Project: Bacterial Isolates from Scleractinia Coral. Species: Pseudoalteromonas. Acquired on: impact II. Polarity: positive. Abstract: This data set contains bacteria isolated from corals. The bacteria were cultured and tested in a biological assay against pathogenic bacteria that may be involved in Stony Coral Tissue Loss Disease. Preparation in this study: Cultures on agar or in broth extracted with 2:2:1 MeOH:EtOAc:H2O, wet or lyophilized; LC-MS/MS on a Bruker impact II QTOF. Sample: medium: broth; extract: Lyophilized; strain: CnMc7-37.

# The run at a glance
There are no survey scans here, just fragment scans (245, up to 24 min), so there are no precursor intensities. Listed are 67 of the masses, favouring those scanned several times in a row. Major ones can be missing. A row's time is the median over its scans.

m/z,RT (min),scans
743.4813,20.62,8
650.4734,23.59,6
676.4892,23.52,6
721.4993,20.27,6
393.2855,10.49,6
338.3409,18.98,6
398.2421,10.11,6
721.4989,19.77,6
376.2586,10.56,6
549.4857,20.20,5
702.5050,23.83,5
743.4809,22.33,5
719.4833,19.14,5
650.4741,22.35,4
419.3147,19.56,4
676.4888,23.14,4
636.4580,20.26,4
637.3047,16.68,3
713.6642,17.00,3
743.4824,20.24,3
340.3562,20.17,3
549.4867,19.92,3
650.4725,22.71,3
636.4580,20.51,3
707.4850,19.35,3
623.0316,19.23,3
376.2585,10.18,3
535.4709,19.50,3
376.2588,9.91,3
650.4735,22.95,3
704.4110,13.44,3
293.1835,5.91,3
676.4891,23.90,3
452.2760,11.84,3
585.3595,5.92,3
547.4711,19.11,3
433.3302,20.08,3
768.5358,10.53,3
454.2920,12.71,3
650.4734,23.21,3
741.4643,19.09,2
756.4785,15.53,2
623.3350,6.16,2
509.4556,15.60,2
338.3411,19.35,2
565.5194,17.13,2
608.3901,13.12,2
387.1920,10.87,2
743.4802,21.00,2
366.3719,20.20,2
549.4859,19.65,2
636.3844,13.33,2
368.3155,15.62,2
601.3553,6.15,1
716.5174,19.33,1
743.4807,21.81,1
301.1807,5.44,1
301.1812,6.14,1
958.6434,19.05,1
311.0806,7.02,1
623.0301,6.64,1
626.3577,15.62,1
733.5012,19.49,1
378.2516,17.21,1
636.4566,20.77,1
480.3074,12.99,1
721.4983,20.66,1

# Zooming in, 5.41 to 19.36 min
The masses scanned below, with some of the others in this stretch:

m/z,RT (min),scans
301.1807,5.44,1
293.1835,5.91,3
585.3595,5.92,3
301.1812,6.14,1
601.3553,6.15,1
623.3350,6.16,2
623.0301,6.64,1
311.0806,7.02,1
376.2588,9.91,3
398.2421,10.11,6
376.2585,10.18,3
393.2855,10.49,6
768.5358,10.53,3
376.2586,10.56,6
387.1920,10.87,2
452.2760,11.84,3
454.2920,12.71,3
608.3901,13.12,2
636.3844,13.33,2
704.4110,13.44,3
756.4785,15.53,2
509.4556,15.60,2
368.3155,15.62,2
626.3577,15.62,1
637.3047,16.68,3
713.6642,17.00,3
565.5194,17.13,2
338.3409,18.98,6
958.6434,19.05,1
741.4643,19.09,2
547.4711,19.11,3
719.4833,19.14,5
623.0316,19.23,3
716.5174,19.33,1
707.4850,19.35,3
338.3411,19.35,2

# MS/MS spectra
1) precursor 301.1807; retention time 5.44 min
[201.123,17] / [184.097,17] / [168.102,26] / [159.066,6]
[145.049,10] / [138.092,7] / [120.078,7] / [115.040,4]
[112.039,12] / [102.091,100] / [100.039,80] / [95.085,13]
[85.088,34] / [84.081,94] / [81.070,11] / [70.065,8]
Low-mass fragments fit 138.092 C8H12NO+, 100.039 C4H6NO2+, 95.085 C7H11+, 84.081 C5H10N+, 81.070 C6H9+, 70.065 C4H8N+. No confident formula. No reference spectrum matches.

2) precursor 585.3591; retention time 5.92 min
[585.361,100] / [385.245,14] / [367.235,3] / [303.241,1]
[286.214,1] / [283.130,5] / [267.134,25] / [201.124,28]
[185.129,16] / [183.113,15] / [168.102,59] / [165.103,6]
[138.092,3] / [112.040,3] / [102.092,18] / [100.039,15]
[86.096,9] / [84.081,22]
Ion C27H49N6O8+, likely [M+H]+ of C27H48N6O8; structure open. (p = 1.00). Class: Macrolactams.
Peak assignments: 585.361: precursor; 385.245: C18H33N4O5+; 201.124: C9H17N2O3+; 185.129: C9H17N2O2+; 183.113: C9H15N2O2+; 168.102: C9H14NO2+; 165.103: C9H13N2O+; 138.092: C8H12NO+; 112.040: C5H6NO2+; 102.092: C5H12NO+; 100.039: C4H6NO2+; 86.096: C5H12N+; 84.081: C5H10N+

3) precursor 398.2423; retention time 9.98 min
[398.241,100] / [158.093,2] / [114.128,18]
Tentatively CC(C)(C)C(=O)Nc1cc(NC(=O)C(C)(C)C)cc(NC(=O)C(C)(C)C)c1 (C21H33N3O3, [M+Na]+). This ion alone may not settle the call. (p = 0.62).
Peak assignments: 398.241: precursor; 158.093: C6H12N3O2+; 114.128: C7H16N+

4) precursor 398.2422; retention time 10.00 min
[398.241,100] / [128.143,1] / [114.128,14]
Tentatively CC(C)(C)C(=O)Nc1cc(NC(=O)C(C)(C)C)cc(NC(=O)C(C)(C)C)c1 (C21H33N3O3, [M+Na]+). This ion alone may not settle the call. (p = 0.57).
Peak assignments: 398.241: precursor; 128.143: C8H18N+; 114.128: C7H16N+

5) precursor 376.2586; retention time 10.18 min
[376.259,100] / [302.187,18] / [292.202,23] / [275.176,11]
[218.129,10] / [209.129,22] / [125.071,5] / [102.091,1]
Appears at about the same time as scan 3, and together they fit one molecule, C21H33N3O3, as [M+Na]+ there and [M+H]+ here. Tentatively CC(C)(C)C(=O)Nc1cc(NC(=O)C(C)(C)C)cc(NC(=O)C(C)(C)C)c1 (C21H33N3O3, [M+H]+). (p = 0.68).
Chance of each structure for C21H33N3O3 [M+H]+: CC(C)(C)C(=O)Nc1cc(NC(=O)C(C)(C)C)cc(NC(=O)C(C)(C)C)c1 (0.68); none of these (0.32)
Peak assignments: 376.259: precursor; 302.187: C17H24N3O2+ (loss of C4H10O); 292.202: C16H26N3O2+ (loss of C5H8O); 275.176: C16H23N2O2+; 218.129: C12H16N3O+; 209.129: C11H17N2O2+; 125.071: C6H9N2O+

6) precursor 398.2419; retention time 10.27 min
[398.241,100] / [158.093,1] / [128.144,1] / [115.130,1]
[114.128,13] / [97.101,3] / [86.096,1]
Ion formula probably C21H33N3NaO3+. This ion alone may not settle the call. (p = 0.74).
Peak assignments: 398.241: precursor; 128.144: C8H18N+; 114.128: C7H16N+; 97.101: C7H13+; 86.096: C5H12N+

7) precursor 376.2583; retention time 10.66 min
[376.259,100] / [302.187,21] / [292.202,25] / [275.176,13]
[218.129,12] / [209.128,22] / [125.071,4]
Tentatively CC(C)(C)C(=O)Nc1cc(NC(=O)C(C)(C)C)cc(NC(=O)C(C)(C)C)c1 (C21H33N3O3, [M+H]+). (p = 0.68).
Chance of each structure for C21H33N3O3 [M+H]+: CC(C)(C)C(=O)Nc1cc(NC(=O)C(C)(C)C)cc(NC(=O)C(C)(C)C)c1 (0.68); none of these (0.32)
Peak assignments: 376.259: precursor; 302.187: C17H24N3O2+ (loss of C4H10O); 292.202: C16H26N3O2+ (loss of C5H8O); 275.176: C16H23N2O2+; 218.129: C12H16N3O+; 209.128: C11H17N2O2+; 125.071: C6H9N2O+

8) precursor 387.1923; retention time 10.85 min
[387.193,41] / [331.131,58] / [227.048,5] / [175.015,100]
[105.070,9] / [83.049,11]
Ion formula probably C21H27N2O5+. A better scan would help confirm this.

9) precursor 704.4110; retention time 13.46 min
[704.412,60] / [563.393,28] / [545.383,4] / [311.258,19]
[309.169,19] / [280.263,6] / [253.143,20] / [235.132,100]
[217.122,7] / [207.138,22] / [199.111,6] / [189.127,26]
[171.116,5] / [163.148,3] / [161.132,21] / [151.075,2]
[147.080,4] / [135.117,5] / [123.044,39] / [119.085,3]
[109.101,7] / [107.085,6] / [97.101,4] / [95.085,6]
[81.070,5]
Ion formula probably C35H63NO11P+. (p = 0.81). Class: Glycerophospholipids.
Peak assignments: 704.412: precursor; 563.393: C33H55O7+; 311.258: C19H35O3+; 309.169: C17H25O5+; 280.263: C18H34NO+; 253.143: C14H21O4+; 235.132: C14H19O3+; 217.122: C14H17O2+; 207.138: C13H19O2+; 199.111: C14H15O+; 189.127: C13H17O+; 171.116: C13H15+; 161.132: C12H17+; 147.080: C10H11O+; 123.044: C7H7O2+; 109.101: C8H13+; 107.085: C8H11+; 97.101: C7H13+; 95.085: C7H11+; 81.070: C6H9+

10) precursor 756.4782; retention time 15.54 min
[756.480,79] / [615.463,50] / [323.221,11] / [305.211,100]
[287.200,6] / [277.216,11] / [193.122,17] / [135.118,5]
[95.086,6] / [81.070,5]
Low-mass fragments fit 95.086 C7H11+. Tentative formulas, best first: C40H71NO10P+, score 0.18; C38H72NNaO10P+, score 0.08. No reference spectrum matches.

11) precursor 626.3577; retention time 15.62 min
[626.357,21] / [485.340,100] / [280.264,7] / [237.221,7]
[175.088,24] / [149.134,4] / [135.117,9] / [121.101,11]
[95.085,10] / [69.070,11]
Losses from the precursor: C2H8NO4P to 485.340. Low-mass fragments fit 121.101 C9H13+, 95.085 C7H11+, 69.070 C5H9+. No confident formula. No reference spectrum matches.

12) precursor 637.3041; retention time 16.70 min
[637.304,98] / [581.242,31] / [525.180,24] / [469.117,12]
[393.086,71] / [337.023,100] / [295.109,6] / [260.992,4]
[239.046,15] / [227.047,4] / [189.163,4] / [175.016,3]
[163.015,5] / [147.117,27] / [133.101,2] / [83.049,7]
Tentatively CC(C)(C)c1ccc(OP2(=O)OCC3(CO2)COP(=O)(Oc2ccc(C(C)(C)C)cc2C(C)(C)C)OC3)c(C(C)(C)C)c1 (C33H50O8P2, [M+H]+). (p = 0.63).
Chance of each structure for C33H50O8P2 [M+H]+: CC(C)(C)c1ccc(OP2(=O)OCC3(CO2)COP(=O)(Oc2ccc(C(C)(C)C)cc2C(C)(C)C)OC3)c(C(C)(C)C)c1 (0.63); none of these (0.37)
Peak assignments: 637.304: precursor; 581.242: C29H43O8P2+ (loss of C4H8); 525.180: C25H35O8P2+; 469.117: C21H27O8P2+; 393.086: C15H23O8P2+; 337.023: C11H15O8P2+; 295.109: C15H20O4P+; 260.992: C5H11O8P2+; 239.046: C11H12O4P+; 189.163: C14H21+; 163.015: C5H8O4P+; 147.117: C11H15+; 83.049: C5H7O+

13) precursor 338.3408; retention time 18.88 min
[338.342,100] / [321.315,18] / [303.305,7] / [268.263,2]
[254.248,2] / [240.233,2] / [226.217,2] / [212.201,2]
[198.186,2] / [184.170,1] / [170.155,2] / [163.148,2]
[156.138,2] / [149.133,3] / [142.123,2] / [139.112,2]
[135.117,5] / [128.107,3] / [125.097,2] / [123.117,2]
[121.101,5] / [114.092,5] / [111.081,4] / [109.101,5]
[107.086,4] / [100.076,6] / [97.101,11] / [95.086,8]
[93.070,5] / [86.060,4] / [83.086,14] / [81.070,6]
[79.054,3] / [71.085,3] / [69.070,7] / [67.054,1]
Ion C22H44NO+, likely [M+H]+ of C22H43NO; structure open. (p = 0.95).
Peak assignments: 338.342: precursor; 321.315: C22H41O+ (loss of NH3); 303.305: C22H39+ (loss of H2O + NH3); 268.263: C17H34NO+ (loss of C5H10); 254.248: C16H32NO+ (loss of C6H12); 240.233: C15H30NO+ (loss of C7H14); 226.217: C14H28NO+; 212.201: C13H26NO+; 198.186: C12H24NO+; 184.170: C11H22NO+; 170.155: C10H20NO+; 163.148: C12H19+; 156.138: C9H18NO+; 149.133: C11H17+; 142.123: C8H16NO+; 139.112: C9H15O+; 128.107: C7H14NO+; 125.097: C8H13O+; 123.117: C9H15+; 121.101: C9H13+; 114.092: C6H12NO+; 111.081: C7H11O+; 109.101: C8H13+; 107.086: C8H11+; 100.076: C5H10NO+; 97.101: C7H13+; 95.086: C7H11+; 93.070: C7H9+; 86.060: C4H8NO+; 83.086: C6H11+; 81.070: C6H9+; 79.054: C6H7+; 71.085: C5H11+; 69.070: C5H9+; 67.054: C5H7+

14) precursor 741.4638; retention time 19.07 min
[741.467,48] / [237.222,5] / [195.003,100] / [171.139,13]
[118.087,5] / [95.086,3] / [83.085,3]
Ion formula probably C38H71NaO10P+.
Peak assignments: 741.467: precursor; 237.222: C16H29O+; 195.003: C3H9NaO6P+; 171.139: C10H19O2+

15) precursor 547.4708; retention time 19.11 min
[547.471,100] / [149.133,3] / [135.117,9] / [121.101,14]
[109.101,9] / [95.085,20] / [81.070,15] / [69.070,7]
Tentative formulas, best first: C35H63O4+, score 0.83. Assuming C35H63O4+: peaks explained: 149.133 C11H17+, 121.101 C9H13+, 109.101 C8H13+, 95.085 C7H11+, 81.070 C6H9+, 69.070 C5H9+. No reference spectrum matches.

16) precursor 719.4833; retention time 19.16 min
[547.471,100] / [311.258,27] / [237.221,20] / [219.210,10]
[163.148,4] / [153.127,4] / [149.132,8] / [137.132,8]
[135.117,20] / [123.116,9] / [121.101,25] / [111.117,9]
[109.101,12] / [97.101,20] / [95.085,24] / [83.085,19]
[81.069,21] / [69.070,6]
Ion formula probably C38H72O10P+.
Peak assignments: 547.471: C35H63O4+; 311.258: C19H35O3+; 237.221: C16H29O+; 219.210: C16H27+; 149.132: C11H17+; 137.132: C10H17+; 123.116: C9H15+; 121.101: C9H13+; 111.117: C8H15+; 109.101: C8H13+; 97.101: C7H13+; 95.085: C7H11+; 83.085: C6H11+; 81.069: C6H9+; 69.070: C5H9+

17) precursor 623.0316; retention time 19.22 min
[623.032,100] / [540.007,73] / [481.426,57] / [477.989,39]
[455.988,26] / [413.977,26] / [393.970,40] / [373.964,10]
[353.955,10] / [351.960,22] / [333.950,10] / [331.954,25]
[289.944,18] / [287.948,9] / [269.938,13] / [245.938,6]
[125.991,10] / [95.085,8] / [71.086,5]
Low-mass fragments fit 95.085 C7H11+, 71.086 C5H11+. No confident formula. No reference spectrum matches.

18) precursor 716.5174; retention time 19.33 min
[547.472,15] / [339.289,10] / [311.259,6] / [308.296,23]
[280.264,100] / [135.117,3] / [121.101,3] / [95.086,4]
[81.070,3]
Ion C39H75NO8P+, likely [M+H]+ of C39H74NO8P; structure open. (p = 0.81). Class: Glycerophospholipids.
Chance of each structure for C39H74NO8P [M+H]+: CCCCCCC=CCCCCCCCC(=O)NCCOP(=O)(O)OCC(O)COC(=O)CCCCCCCC=CCCCCCCCC (0.11); CCCCCCC=CCCCCCCCCCC(=O)NCCOP(=O)(O)OCC(O)COC(=O)CCCCCCCC=CCCCCCC (0.05); none of these (0.84)
Peak assignments: 547.472: C35H63O4+; 339.289: C21H39O3+; 311.259: C19H35O3+; 308.296: C20H38NO+; 280.264: C18H34NO+

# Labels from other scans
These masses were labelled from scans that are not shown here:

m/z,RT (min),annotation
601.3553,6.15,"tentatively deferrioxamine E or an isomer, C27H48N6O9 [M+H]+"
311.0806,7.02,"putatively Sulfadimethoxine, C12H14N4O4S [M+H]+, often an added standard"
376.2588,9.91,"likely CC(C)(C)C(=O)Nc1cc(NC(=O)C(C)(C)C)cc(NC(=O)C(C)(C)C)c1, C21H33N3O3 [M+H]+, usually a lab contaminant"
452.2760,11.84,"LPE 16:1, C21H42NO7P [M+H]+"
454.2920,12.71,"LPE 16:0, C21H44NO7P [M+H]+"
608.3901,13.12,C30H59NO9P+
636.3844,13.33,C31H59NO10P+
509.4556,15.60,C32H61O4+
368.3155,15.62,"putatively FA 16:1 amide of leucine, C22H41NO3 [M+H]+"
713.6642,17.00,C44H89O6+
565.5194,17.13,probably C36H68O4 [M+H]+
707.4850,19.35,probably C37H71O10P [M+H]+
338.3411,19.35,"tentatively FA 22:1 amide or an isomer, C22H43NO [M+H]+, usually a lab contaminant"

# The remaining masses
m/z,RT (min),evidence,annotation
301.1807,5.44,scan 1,not assigned
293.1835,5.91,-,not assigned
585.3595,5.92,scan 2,probably C27H48N6O8 [M+H]+
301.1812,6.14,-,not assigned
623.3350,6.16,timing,probably [M+Na]+ of the molecule that gives 601.3553 (tentatively deferrioxamine E or an isomer)
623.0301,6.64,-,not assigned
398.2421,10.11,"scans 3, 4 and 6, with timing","probably [M+Na]+ of the molecule that gives 376.2585 (C21H33N3O3), usually a lab contaminant"
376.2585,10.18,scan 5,"tentatively CC(C)(C)C(=O)Nc1cc(NC(=O)C(C)(C)C)cc(NC(=O)C(C)(C)C)c1, C21H33N3O3 [M+H]+, usually a lab contaminant"
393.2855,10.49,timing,"probably [M+NH4]+ of the molecule that gives 376.2586 (C21H33N3O3), usually a lab contaminant"
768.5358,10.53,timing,"probably [2M+NH4]+ of the molecule that gives 376.2586 (C21H33N3O3), usually a lab contaminant"
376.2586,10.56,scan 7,"tentatively CC(C)(C)C(=O)Nc1cc(NC(=O)C(C)(C)C)cc(NC(=O)C(C)(C)C)c1, C21H33N3O3 [M+H]+, usually a lab contaminant"
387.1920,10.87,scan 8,tentatively C21H27N2O5+
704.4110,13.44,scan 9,tentatively C35H63NO11P+
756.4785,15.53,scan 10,not assigned
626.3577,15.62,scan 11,not assigned
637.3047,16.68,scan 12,"tentatively CC(C)(C)c1ccc(OP2(=O)OCC3(CO2)COP(=O)(Oc2ccc(C(C)(C)C)cc2C(C)(C)C)OC3)c(C(C)(C)C)c1, C33H50O8P2 [M+H]+, usually a lab contaminant"
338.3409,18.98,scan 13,probably C22H43NO [M+H]+
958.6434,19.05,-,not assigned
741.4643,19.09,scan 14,tentatively C38H71NaO10P+
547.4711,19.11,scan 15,not assigned
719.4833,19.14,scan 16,tentatively C38H72O10P+
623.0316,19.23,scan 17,not assigned
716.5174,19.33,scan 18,probably C39H74NO8P [M+H]+

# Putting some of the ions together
- At 6.15 min, 2 masses probably come from one molecule, tentatively deferrioxamine E or an isomer (C27H48N6O9): 601.3553 [M+H]+ and 623.3350 [M+Na]+.
- At 10.18 min, 2 masses probably come from one molecule, tentatively CC(C)(C)C(=O)Nc1cc(NC(=O)C(C)(C)C)cc(NC(=O)C(C)(C)C)c1 (C21H33N3O3), usually a lab contaminant: 376.2585 [M+H]+ and 398.2421 [M+Na]+.
- At 10.56 min, 3 masses probably come from one molecule, tentatively CC(C)(C)C(=O)Nc1cc(NC(=O)C(C)(C)C)cc(NC(=O)C(C)(C)C)c1 (C21H33N3O3), usually a lab contaminant: 376.2586 [M+H]+, 393.2855 [M+NH4]+ and 768.5358 [2M+NH4]+.